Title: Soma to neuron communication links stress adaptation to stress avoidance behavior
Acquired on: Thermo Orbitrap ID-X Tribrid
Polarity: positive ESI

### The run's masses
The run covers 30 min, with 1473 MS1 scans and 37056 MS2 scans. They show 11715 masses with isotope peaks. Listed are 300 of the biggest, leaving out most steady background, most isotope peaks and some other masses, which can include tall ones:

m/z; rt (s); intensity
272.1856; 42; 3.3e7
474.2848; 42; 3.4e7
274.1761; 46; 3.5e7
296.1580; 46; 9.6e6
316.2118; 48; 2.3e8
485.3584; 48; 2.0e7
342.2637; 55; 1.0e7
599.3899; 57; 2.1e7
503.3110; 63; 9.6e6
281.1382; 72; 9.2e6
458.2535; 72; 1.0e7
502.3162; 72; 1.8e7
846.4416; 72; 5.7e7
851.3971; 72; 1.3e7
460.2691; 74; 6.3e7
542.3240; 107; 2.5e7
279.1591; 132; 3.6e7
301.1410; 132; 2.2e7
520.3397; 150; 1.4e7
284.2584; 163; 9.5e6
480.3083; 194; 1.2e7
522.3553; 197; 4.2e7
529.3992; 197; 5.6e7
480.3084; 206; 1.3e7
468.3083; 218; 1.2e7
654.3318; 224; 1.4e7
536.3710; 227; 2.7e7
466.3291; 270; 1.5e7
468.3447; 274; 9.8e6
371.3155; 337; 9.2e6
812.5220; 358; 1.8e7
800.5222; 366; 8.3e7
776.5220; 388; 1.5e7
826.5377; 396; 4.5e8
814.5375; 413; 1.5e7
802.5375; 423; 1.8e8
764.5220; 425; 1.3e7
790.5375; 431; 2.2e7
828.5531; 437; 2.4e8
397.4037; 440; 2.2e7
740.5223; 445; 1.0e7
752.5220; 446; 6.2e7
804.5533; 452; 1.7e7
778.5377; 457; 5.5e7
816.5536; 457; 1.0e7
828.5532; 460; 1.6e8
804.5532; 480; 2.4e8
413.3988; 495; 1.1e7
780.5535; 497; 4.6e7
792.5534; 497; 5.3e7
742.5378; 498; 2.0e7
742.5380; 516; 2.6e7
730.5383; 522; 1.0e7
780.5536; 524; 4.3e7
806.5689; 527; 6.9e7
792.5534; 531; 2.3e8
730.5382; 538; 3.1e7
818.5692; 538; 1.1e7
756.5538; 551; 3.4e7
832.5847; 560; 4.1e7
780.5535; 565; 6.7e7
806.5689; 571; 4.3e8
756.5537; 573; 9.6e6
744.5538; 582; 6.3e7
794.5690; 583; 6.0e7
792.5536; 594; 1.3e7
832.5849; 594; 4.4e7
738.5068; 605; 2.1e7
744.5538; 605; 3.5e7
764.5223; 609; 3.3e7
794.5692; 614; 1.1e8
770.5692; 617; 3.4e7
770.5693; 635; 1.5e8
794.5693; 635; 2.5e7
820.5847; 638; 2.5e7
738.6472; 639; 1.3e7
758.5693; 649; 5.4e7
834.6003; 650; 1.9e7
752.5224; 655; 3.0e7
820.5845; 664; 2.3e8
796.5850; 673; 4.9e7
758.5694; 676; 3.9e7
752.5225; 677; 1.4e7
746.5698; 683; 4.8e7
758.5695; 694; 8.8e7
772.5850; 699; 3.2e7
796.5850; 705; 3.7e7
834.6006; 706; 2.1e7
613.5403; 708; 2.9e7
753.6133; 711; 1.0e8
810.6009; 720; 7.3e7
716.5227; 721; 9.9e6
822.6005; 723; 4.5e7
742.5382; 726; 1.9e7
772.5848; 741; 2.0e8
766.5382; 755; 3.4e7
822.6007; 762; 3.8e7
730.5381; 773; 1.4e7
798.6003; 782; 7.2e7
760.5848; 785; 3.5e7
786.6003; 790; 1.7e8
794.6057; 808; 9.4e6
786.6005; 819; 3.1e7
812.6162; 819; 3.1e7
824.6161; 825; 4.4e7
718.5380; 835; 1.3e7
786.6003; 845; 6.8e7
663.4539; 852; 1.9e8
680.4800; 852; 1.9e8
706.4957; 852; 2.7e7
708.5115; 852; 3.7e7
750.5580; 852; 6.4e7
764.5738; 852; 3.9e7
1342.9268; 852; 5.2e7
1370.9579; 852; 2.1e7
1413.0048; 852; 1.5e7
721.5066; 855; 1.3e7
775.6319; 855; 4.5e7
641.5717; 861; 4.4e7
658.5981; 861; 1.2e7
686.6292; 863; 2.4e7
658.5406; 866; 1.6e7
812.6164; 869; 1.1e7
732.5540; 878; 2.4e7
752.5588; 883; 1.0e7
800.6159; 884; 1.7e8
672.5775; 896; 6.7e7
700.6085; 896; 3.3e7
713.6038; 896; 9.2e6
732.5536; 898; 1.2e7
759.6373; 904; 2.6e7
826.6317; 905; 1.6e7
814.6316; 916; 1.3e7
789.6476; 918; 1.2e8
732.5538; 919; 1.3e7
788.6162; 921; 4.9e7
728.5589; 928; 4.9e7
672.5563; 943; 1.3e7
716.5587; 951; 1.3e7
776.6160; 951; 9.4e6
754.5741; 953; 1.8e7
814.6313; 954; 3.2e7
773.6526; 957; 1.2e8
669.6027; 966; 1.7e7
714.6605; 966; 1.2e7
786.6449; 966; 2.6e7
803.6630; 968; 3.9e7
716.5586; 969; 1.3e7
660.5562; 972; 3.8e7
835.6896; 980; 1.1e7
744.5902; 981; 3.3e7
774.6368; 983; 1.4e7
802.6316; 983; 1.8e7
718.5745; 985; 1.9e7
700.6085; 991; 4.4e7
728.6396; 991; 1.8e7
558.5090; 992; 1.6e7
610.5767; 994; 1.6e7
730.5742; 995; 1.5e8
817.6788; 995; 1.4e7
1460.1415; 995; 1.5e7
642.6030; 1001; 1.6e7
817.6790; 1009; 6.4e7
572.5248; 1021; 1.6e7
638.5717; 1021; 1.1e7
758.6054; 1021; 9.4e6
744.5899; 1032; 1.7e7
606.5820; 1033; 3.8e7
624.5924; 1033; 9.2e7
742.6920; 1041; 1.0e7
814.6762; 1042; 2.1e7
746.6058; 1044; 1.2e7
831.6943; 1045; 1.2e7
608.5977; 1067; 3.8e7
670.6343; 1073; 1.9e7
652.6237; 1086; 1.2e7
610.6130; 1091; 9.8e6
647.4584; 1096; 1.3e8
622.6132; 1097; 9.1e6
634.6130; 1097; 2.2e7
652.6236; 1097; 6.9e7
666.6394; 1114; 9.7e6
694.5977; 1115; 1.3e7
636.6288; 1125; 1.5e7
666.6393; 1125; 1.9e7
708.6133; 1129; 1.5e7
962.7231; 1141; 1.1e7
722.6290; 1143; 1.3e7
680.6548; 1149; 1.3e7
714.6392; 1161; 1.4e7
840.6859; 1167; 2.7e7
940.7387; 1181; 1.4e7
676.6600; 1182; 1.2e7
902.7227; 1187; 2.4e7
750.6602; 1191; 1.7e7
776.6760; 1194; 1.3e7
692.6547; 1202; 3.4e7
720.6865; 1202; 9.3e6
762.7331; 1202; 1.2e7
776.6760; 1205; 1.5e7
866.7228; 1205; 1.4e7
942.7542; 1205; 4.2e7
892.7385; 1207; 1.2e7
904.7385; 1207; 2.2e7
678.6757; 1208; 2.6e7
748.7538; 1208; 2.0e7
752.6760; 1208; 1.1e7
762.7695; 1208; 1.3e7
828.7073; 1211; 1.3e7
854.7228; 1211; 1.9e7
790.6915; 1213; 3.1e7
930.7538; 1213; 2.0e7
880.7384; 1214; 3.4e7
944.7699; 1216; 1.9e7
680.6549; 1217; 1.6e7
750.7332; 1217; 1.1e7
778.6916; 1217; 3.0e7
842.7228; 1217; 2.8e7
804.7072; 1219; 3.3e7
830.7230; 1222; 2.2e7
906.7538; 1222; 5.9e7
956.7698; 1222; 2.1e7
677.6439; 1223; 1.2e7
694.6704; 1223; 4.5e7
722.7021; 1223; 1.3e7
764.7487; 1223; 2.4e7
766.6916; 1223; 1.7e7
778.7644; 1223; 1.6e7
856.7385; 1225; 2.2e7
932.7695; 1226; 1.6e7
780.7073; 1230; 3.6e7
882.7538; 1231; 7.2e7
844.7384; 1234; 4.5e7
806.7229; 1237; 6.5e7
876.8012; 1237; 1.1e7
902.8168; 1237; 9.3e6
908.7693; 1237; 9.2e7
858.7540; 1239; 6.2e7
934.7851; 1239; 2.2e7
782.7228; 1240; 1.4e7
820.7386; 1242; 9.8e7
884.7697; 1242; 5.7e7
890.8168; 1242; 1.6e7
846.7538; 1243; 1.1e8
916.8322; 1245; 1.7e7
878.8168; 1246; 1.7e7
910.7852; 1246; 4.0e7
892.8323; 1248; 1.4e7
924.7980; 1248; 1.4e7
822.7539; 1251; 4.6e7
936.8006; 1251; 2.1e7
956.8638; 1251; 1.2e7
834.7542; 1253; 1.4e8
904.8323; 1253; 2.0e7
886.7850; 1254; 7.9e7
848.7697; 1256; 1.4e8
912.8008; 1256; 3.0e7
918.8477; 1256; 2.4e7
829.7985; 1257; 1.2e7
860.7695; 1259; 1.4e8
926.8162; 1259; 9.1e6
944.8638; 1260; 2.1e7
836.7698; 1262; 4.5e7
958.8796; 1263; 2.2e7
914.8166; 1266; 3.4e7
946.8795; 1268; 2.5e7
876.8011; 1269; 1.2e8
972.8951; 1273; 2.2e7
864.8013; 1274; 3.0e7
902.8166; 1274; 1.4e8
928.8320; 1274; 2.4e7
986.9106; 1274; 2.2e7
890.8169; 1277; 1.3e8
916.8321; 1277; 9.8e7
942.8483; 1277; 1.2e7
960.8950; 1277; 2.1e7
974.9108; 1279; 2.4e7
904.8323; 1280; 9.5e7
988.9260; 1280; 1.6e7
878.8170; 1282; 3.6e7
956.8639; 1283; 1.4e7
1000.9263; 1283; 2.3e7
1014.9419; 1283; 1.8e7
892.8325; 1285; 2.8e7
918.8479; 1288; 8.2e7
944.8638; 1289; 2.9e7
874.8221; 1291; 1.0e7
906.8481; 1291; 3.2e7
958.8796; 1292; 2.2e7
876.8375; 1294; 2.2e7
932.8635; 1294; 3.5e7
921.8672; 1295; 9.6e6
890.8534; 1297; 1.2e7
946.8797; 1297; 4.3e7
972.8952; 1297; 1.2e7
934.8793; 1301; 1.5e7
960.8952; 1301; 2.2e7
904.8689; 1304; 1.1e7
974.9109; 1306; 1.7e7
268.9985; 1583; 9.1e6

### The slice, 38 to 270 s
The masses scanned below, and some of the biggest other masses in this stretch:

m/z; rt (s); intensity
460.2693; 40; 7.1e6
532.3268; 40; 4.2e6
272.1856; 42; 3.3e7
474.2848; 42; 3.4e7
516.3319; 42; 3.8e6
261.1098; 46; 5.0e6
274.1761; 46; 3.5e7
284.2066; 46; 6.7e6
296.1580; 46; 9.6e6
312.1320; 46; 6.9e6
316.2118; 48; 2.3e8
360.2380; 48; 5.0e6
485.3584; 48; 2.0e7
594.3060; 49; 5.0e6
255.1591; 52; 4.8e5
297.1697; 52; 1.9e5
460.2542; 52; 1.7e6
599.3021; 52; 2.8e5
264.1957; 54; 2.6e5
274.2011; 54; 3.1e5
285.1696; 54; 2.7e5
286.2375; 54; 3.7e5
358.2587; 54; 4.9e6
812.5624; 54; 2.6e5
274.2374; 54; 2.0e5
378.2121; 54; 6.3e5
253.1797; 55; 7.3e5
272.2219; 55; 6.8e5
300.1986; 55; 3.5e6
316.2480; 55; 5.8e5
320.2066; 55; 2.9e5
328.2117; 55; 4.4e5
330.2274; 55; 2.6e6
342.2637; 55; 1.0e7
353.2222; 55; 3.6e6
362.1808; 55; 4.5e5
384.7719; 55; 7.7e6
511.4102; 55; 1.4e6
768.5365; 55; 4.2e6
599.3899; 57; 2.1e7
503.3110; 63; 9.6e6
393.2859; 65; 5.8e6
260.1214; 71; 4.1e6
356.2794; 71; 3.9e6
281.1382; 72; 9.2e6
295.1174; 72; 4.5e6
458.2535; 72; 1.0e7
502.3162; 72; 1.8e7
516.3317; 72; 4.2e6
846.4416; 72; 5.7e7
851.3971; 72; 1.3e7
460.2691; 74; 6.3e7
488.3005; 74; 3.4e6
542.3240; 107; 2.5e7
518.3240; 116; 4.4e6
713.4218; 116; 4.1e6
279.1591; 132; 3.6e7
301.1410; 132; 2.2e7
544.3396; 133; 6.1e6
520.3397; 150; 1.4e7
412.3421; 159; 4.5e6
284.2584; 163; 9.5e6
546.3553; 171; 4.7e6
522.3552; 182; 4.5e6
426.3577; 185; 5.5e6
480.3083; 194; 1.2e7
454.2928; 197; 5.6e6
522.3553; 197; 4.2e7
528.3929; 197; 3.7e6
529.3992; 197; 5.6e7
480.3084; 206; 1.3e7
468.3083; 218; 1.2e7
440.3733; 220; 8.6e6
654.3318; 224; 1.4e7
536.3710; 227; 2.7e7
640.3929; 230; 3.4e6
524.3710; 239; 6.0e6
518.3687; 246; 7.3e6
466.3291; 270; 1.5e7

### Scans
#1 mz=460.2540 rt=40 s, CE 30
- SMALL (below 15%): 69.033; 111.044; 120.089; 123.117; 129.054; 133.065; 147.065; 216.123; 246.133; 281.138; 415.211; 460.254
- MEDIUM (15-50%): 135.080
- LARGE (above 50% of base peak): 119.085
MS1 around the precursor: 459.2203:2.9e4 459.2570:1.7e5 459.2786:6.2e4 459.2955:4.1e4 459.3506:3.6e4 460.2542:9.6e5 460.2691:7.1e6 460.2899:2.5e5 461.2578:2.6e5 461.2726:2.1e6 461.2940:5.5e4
Formula candidates: C22H38NO9+, score 0.89. The first would be C22H34O9 as [M+NH4]+. Assuming C22H38NO9+: peaks explained: 281.138 C15H21O5+, 246.133 C11H20NO5+, 216.123 C10H18NO4+, 135.080 C9H11O+, 129.054 C6H9O3+, 119.085 C9H11+. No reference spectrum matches. The spectrum may be mixed.

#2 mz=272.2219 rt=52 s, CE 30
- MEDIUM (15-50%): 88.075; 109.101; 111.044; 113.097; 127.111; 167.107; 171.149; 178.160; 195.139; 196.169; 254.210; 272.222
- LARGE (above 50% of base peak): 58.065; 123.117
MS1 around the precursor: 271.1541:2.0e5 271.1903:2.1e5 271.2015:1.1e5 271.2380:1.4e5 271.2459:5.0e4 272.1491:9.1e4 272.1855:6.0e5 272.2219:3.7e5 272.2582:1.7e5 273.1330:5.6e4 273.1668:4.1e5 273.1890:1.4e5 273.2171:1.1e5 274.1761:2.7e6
Ion formula C15H30NO3+; adduct and structure open. Estimated probability 1.00.
Assigned peaks:
- m/z 109.101 C8H13+
- m/z 111.044 C6H7O2+
- m/z 113.097 C7H13O+
- m/z 123.117 C9H15+
- m/z 127.111 C8H15O+
- m/z 195.139 C12H19O2+
- m/z 196.169 C12H22NO+
- m/z 254.210 C15H28NO2+
- m/z 272.222 precursor

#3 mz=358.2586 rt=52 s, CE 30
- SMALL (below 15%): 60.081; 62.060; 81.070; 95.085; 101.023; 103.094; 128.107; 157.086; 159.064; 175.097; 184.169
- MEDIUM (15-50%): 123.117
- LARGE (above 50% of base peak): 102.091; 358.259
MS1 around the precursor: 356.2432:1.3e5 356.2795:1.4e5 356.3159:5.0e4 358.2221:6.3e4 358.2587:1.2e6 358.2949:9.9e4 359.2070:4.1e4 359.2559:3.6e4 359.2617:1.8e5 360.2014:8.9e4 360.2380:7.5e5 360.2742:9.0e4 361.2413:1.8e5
Ion formula probably C19H36NO5+. Estimated probability 0.61.
Structure candidates for C19H35NO5 [M+H]+, most likely first:
- 0.12 CCCCOC(=O)CCC(=O)OC1CC(C)(C)N(CCO)C(C)(C)C1 (in silico)
- 0.88 something else
Assigned peaks:
- m/z 62.060 C2H8NO+
- m/z 102.091 C5H12NO+
- m/z 123.117 C9H15+
- m/z 358.259 precursor

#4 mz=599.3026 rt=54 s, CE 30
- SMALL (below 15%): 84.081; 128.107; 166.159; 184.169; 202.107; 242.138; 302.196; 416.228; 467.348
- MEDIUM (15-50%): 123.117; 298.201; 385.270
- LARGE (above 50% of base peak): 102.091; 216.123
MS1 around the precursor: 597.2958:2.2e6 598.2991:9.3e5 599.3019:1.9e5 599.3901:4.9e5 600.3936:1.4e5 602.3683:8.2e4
By mass alone: 128.107 C7H14NO+, 123.117 C9H15+, 102.091 C5H12NO+. Formula candidates: C25H47N2O14+, score 0.38. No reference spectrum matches. The spectrum may be mixed.

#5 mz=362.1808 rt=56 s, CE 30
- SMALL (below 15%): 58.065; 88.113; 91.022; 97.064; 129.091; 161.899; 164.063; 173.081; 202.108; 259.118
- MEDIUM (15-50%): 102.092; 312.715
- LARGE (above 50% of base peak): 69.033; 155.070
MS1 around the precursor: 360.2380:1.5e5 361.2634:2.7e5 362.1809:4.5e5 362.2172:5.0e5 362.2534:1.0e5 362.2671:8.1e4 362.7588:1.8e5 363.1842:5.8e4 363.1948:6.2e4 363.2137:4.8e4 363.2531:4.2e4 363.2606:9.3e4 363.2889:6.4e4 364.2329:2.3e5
Ion formula C16H28NO8+; adduct and structure open. Estimated probability 0.99.
Assigned peaks:
- m/z 69.033 C4H5O+
- m/z 97.064 C6H9O+
- m/z 129.091 C7H13O2+
- m/z 155.070 C8H11O3+
- m/z 173.081 C8H13O4+
- m/z 259.118 C12H19O6+

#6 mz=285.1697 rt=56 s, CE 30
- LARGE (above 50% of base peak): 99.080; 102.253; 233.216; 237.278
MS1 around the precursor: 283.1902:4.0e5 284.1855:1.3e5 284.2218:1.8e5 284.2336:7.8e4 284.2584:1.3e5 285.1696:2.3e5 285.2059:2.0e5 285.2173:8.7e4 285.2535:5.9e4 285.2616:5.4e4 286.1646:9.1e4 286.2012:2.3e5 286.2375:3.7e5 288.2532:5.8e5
Ion formula probably C15H25O5+. This scan alone may not settle the call. Much of the strong signal is not assigned to this ion. The spectrum may be mixed.

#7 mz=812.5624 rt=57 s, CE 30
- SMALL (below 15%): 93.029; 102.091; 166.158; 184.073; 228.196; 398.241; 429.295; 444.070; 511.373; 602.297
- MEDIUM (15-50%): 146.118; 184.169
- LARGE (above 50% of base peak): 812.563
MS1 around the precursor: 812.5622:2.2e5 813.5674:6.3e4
By mass alone: 166.158 C11H20N+, 146.118 C7H16NO2+, 102.091 C5H12NO+. No confident formula. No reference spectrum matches.

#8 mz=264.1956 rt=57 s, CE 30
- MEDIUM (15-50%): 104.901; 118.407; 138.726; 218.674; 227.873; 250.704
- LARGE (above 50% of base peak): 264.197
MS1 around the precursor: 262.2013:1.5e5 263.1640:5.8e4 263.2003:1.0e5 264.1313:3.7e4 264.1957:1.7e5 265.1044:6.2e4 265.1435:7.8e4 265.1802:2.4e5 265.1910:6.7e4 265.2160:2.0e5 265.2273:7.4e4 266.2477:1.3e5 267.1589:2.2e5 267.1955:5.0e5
Ion formula probably C16H26NO2+. This scan alone may not settle the call. Much of the strong signal is not assigned to this ion.

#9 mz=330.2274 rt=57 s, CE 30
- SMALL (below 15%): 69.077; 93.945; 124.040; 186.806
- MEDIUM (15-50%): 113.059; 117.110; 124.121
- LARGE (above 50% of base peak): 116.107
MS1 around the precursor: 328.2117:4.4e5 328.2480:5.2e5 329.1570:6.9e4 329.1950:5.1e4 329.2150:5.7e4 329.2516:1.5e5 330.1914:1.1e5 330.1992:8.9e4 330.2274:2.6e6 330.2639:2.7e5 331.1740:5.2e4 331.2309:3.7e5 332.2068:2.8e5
Ion formula probably C17H32NO5+. This scan alone may not settle the call. Estimated probability 0.84.
Assigned peaks:
- m/z 113.059 C6H9O2+
- m/z 116.107 C6H14NO+
- m/z 124.040 C6H6NO2+

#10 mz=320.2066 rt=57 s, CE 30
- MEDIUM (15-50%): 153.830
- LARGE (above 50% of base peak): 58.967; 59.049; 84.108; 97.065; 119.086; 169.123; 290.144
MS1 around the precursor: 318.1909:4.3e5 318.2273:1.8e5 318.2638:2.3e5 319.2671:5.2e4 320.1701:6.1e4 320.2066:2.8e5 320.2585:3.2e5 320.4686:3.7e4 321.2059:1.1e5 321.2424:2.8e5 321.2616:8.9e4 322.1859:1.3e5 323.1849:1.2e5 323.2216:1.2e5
Ion formula C15H30NO6+; adduct and structure open. This scan alone may not settle the call. Estimated probability 0.91. The spectrum may be mixed.
Assigned peaks:
- m/z 59.049 C3H7O+
- m/z 97.065 C6H9O+
- m/z 119.086 C9H11+
- m/z 169.123 C10H17O2+

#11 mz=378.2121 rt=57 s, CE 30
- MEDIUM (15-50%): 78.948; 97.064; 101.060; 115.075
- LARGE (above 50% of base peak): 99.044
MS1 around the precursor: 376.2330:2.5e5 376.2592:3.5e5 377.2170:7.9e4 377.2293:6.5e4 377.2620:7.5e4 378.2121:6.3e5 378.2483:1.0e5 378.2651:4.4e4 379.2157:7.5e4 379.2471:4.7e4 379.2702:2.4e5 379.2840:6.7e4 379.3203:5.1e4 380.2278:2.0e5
C17H32NO8+; most likely C17H28O8 as [M+NH4]+. No structure assigned. This scan alone may not settle the call. Estimated probability 0.86.
Structure candidates for C17H28O8 [M+NH4]+, most likely first:
- 0.34 C(OCC(COCC1CO1)(COCC1CO1)COCC1CO1)C1CO1
- 0.05 CCC(=O)OCC(COC(=O)CC)(COC(=O)CC)COC(=O)CC
- 0.61 something else
Assigned peaks:
- m/z 97.064 C6H9O+
- m/z 99.044 C5H7O2+
- m/z 101.060 C5H9O2+
- m/z 115.075 C6H11O2+

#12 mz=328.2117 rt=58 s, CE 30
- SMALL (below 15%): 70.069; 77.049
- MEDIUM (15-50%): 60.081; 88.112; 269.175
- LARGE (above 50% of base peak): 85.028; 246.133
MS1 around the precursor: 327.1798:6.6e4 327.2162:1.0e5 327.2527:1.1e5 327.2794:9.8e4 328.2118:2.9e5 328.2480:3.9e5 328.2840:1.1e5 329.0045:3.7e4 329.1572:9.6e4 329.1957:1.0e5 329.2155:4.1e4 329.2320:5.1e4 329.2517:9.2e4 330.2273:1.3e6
Ion formula probably C17H30NO5+. Estimated probability 0.67. The spectrum may be mixed.
Assigned peaks:
- m/z 60.081 C3H10N+
- m/z 85.028 C4H5O2+
- m/z 88.112 C5H14N+
- m/z 246.133 C11H20NO5+
- m/z 269.175 C15H25O4+

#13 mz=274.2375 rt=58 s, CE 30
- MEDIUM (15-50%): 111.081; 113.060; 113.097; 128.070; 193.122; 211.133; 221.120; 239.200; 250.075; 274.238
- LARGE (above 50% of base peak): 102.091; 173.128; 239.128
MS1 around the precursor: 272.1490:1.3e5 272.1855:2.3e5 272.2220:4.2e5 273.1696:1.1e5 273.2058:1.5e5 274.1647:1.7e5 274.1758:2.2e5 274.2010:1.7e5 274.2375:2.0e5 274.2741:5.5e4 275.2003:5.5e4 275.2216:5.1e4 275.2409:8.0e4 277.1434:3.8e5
By mass alone: 102.091 C5H12NO+. No confident formula. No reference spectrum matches. The spectrum may be mixed.

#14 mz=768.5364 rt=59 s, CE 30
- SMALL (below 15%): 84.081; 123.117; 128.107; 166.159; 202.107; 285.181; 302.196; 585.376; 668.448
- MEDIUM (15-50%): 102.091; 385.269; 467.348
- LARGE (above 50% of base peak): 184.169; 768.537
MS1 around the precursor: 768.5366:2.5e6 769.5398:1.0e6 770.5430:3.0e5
By mass alone: 166.159 C11H20N+, 102.091 C5H12NO+, 84.081 C5H10N+. No confident formula. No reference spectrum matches.

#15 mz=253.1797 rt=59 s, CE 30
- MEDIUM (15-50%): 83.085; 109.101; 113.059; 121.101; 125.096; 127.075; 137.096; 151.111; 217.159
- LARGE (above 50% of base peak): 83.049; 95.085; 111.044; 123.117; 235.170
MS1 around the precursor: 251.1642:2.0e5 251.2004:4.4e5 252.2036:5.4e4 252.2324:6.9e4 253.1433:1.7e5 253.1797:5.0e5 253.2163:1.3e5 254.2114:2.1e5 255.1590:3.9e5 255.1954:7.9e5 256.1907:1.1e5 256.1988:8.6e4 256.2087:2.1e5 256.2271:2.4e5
Precursor loses 2 H2O to 217.159. By mass alone: 137.096 C9H13O+, 127.075 C7H11O2+, 125.096 C8H13O+, 123.117 C9H15+, 121.101 C9H13+, 113.059 C6H9O2+, 111.044 C6H7O2+, 109.101 C8H13+, 95.085 C7H11+, 83.085 C6H11+, 83.049 C5H7O+. No confident formula. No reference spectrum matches.

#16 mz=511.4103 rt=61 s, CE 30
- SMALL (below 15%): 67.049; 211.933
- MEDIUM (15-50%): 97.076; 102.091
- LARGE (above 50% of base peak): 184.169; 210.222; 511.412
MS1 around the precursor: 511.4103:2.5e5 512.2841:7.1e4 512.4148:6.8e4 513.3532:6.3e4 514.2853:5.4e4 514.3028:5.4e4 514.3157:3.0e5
Formula candidates: C29H55N2O5+, score 0.56. Assuming C29H55N2O5+: fragments: 210.222 C14H28N+, 184.169 C11H22NO+, 102.091 C5H12NO+, 97.076 C5H9N2+. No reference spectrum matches.

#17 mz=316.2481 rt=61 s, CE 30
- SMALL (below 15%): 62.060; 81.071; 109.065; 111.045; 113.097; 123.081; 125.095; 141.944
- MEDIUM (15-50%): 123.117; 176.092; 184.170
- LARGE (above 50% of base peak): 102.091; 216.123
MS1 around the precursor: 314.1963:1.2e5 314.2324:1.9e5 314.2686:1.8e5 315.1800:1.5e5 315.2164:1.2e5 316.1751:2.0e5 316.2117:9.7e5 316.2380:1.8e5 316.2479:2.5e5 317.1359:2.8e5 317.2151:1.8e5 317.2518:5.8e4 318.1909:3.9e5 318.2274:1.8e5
Ion formula probably C17H34NO4+. Estimated probability 0.55. The spectrum may be mixed.
Assigned peaks:
- m/z 62.060 C2H8NO+
- m/z 81.071 C6H9+
- m/z 102.091 C5H12NO+
- m/z 109.065 C7H9O+
- m/z 111.045 C6H7O2+
- m/z 113.097 C7H13O+
- m/z 123.117 C9H15+
- m/z 176.092 C7H14NO4+
- m/z 184.170 C11H22NO+
- m/z 216.123 C10H18NO4+

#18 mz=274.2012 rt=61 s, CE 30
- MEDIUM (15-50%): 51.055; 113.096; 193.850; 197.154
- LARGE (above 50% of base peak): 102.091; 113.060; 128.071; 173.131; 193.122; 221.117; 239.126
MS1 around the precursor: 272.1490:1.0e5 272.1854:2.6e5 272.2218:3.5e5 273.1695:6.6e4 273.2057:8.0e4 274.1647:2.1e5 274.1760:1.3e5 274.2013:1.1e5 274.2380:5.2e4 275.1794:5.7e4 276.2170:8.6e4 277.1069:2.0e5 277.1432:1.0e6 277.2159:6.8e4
Ion formula probably C14H28NO4+. This scan alone may not settle the call. Estimated probability 0.75. The spectrum may be mixed.
Assigned peaks:
- m/z 102.091 C5H12NO+
- m/z 113.060 C6H9O2+
- m/z 113.096 C7H13O+
- m/z 128.071 C6H10NO2+
- m/z 193.122 C12H17O2+
- m/z 197.154 C12H21O2+

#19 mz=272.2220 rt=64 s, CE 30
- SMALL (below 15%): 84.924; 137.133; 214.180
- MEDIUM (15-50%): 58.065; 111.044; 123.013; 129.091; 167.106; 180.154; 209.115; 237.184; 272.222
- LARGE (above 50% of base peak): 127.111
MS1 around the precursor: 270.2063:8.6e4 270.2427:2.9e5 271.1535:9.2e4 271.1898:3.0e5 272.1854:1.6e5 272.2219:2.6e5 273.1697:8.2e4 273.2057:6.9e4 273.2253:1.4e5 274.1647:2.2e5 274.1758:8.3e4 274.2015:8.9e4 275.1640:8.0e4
Precursor loses H2O + NH3 to 237.184. By mass alone: 129.091 C7H13O2+, 127.111 C8H15O+, 58.065 C3H8N+. No confident formula. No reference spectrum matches.

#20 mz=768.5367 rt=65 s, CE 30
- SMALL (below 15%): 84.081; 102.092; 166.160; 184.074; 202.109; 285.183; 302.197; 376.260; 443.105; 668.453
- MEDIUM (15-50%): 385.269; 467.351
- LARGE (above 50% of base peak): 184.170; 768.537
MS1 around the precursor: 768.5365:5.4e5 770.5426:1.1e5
C42H70N7O6+; most likely C21H33N3O3 as [2M+NH4]+. No structure assigned. This ion alone may not settle the call. Estimated probability 0.73.
Assigned peaks:
- m/z 84.081 C5H10N+
- m/z 102.092 C5H12NO+
- m/z 166.160 C11H20N+
- m/z 184.170 C11H22NO+
- m/z 202.109 C10H12N5+
- m/z 302.197 C16H24N5O+
- m/z 376.260 C23H36O4+•
- m/z 385.269 C20H37N2O5+
- m/z 467.351 C31H47O3+
- m/z 668.453 C41H58N5O3+
- m/z 768.537 precursor

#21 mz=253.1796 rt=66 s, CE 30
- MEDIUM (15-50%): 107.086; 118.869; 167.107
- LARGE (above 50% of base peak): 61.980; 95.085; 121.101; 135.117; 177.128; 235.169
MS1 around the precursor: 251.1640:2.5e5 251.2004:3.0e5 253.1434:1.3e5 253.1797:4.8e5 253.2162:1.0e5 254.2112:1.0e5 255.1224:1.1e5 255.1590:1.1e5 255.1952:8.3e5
Ion formula C15H25O3+; adduct and structure open. Estimated probability 0.99.
Structure candidates for C15H24O3 [M+H]+, most likely first:
- 0.29 CC1CCC2C(C)(C)OC3OC4(C)CCC1C32O4
- 0.71 something else
Assigned peaks:
- m/z 95.085 C7H11+
- m/z 107.086 C8H11+
- m/z 121.101 C9H13+
- m/z 135.117 C10H15+
- m/z 167.107 C10H15O2+
- m/z 177.128 C12H17O+
- m/z 235.169 C15H23O2+

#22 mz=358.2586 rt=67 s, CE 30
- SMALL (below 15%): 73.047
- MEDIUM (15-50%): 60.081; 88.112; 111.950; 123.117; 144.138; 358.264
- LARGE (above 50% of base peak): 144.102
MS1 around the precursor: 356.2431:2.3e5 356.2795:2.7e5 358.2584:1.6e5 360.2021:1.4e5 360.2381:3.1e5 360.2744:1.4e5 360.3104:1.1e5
Ion formula probably C19H36NO5+. This scan alone may not settle the call. Estimated probability 0.85.
Assigned peaks:
- m/z 60.081 C3H10N+
- m/z 88.112 C5H14N+
- m/z 123.117 C9H15+
- m/z 144.102 C7H14NO2+
- m/z 144.138 C8H18NO+

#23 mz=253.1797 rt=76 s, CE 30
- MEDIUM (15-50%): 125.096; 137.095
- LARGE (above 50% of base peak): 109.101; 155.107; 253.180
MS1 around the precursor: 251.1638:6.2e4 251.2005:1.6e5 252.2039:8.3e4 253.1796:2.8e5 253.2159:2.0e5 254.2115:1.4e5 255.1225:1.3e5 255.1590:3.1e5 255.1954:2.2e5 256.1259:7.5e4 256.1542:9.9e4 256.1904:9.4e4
C15H25O3+; most likely C15H24O3 as [M+H]+. No structure assigned. Estimated probability 0.71.
Assigned peaks:
- m/z 109.101 C8H13+
- m/z 125.096 C8H13O+
- m/z 137.095 C9H13O+
- m/z 155.107 C9H15O2+
- m/z 253.180 precursor

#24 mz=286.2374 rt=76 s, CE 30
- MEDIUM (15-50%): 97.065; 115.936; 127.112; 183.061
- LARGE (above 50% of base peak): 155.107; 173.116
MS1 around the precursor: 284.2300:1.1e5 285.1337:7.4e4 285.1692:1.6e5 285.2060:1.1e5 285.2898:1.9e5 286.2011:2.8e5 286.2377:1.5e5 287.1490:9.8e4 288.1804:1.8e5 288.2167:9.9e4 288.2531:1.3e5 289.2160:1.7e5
Ion formula C16H32NO3+; adduct and structure open. This ion alone may not settle the call. Estimated probability 0.94.
Assigned peaks:
- m/z 97.065 C6H9O+
- m/z 127.112 C8H15O+
- m/z 155.107 C9H15O2+
- m/z 173.116 C9H17O3+

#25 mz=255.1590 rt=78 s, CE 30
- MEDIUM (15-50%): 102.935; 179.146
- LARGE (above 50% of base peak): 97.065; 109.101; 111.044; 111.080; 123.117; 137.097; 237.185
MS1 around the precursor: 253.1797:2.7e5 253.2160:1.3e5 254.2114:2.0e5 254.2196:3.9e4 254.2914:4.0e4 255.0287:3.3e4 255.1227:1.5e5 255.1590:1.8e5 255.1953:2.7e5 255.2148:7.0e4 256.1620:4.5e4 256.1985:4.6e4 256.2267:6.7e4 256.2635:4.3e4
Ion formula probably C14H23O4+. Estimated probability 0.65. The spectrum may be mixed.
Assigned peaks:
- m/z 97.065 C6H9O+
- m/z 109.101 C8H13+
- m/z 111.044 C6H7O2+
- m/z 111.080 C7H11O+
- m/z 123.117 C9H15+
- m/z 137.097 C9H13O+

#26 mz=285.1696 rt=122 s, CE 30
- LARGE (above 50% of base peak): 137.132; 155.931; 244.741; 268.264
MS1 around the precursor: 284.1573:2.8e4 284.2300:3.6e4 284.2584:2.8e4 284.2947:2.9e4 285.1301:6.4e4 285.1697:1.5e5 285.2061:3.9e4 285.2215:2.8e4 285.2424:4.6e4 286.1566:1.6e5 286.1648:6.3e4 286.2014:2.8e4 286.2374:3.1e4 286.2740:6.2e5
Ion formula C15H25O5+; adduct and structure open. This scan alone may not settle the call. Much of the strong signal is not assigned to this ion. The spectrum may be mixed.

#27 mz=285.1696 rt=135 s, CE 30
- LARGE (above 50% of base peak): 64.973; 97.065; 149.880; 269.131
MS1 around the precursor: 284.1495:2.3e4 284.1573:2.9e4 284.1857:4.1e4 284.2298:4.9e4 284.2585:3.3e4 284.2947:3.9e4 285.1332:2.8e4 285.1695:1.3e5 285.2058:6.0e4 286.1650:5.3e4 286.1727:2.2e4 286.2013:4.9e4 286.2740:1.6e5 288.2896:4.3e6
Ion formula probably C15H25O5+. This scan alone may not settle the call. Much of the strong signal is not assigned to this ion.

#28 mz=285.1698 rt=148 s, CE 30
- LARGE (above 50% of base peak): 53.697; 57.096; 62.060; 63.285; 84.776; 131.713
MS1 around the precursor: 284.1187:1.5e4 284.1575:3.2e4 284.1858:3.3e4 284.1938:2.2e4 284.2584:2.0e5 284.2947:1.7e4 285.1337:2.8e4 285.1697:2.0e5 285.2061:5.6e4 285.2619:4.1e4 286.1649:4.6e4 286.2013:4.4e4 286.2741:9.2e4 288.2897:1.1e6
Ion formula probably C15H25O5+. This scan alone may not settle the call. Much of the strong signal is not assigned to this ion.

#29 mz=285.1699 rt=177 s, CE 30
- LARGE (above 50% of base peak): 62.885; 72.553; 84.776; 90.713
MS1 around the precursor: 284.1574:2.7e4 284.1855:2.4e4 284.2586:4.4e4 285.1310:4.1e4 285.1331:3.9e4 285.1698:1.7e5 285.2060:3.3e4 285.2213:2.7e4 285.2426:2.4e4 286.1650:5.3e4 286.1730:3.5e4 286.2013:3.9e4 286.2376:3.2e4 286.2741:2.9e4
Ion formula C15H25O5+; adduct and structure open. This scan alone may not settle the call. Much of the strong signal is not assigned to this ion. The spectrum may be mixed.

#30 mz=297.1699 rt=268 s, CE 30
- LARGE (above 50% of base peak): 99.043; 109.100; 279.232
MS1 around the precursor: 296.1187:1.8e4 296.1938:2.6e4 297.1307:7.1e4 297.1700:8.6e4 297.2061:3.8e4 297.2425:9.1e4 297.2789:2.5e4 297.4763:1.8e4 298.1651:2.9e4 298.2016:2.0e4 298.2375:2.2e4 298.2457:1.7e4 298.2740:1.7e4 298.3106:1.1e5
Ion formula probably C16H25O5+. This ion alone may not settle the call. Estimated probability 0.80. The spectrum may be mixed.
Assigned peaks:
- m/z 99.043 C5H7O2+
- m/z 109.100 C8H13+

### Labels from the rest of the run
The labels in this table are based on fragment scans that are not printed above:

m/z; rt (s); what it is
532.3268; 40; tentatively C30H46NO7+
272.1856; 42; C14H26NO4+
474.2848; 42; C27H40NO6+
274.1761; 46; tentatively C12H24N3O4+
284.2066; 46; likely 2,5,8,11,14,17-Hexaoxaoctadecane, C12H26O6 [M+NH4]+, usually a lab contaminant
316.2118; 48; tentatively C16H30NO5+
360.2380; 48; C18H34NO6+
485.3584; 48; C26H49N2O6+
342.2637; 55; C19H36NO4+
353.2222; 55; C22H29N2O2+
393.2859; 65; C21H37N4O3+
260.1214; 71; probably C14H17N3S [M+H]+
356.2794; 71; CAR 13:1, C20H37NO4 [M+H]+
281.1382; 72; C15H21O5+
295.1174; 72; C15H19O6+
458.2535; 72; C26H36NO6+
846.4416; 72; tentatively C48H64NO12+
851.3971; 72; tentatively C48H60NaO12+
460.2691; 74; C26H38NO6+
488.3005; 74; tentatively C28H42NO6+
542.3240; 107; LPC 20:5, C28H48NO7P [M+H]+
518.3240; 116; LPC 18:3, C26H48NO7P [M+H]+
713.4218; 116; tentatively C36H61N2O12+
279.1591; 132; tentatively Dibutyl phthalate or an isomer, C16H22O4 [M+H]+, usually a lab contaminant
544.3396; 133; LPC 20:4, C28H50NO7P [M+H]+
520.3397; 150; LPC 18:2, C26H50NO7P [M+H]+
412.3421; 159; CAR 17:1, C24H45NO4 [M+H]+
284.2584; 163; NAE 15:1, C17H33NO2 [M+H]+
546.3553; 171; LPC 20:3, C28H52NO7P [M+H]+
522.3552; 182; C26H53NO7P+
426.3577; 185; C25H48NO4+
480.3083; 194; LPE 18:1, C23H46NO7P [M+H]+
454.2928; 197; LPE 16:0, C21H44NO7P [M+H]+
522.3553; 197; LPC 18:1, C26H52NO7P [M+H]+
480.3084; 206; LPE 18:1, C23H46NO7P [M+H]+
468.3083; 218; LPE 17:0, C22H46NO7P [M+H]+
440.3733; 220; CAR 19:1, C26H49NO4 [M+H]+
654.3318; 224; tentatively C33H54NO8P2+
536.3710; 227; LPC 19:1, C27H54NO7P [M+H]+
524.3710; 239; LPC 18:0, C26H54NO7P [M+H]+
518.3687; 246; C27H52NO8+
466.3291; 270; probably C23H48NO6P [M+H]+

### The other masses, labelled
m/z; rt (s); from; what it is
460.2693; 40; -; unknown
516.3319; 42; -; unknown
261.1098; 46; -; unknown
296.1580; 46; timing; probably [M+Na]+ of the molecule that gives 274.1761 (tentatively C12H23N3O4)
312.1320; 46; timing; probably [M+K]+ of the molecule that gives 274.1761 (tentatively C12H23N3O4)
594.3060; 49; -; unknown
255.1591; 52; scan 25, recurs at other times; tentatively C14H23O4+ (the spectrum may be mixed) (perhaps background, or a peak's tail)
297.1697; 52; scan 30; tentatively C16H25O5+ (the spectrum may be mixed)
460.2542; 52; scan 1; unknown
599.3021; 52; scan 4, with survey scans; probably an isotope peak of 597.2958
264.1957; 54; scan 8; tentatively C16H26NO2+ (the spectrum may be mixed)
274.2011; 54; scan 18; tentatively C14H28NO4+ (the spectrum may be mixed)
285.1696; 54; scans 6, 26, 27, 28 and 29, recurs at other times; tentatively C15H25O5+ (the spectrum may be mixed) (perhaps background, or a peak's tail)
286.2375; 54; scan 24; probably C16H32NO3+
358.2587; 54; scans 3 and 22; tentatively C19H36NO5+
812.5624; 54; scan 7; unknown
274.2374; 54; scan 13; unknown
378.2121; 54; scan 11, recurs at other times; probably C17H28O8 [M+NH4]+ (perhaps background, or a peak's tail)
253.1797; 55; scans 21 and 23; probably C15H24O3 [M+H]+
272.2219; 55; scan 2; C15H30NO3+
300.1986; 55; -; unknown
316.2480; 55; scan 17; tentatively C17H34NO4+ (the spectrum may be mixed)
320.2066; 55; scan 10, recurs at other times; probably C15H30NO6+ (the spectrum may be mixed) (perhaps background, or a peak's tail)
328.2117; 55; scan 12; tentatively C17H30NO5+ (the spectrum may be mixed)
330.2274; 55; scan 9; tentatively C17H32NO5+
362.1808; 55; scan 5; C16H28NO8+
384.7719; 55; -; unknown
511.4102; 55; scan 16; unknown
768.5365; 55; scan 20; probably C21H33N3O3 [2M+NH4]+
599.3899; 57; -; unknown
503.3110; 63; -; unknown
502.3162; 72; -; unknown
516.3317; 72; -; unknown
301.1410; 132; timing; probably [M+Na]+ of the molecule that gives 279.1591 (tentatively Dibutyl phthalate or an isomer), usually a lab contaminant
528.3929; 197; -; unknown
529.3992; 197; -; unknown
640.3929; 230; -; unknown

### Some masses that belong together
- At 46 s, 3 masses probably come from one molecule, C12H23N3O4: 274.1761 [M+H]+, 296.1580 [M+Na]+ and 312.1320 [M+K]+.
- At 132 s, 2 masses probably come from one molecule, tentatively Dibutyl phthalate or an isomer (C16H22O4), usually a lab contaminant: 279.1591 [M+H]+ and 301.1410 [M+Na]+.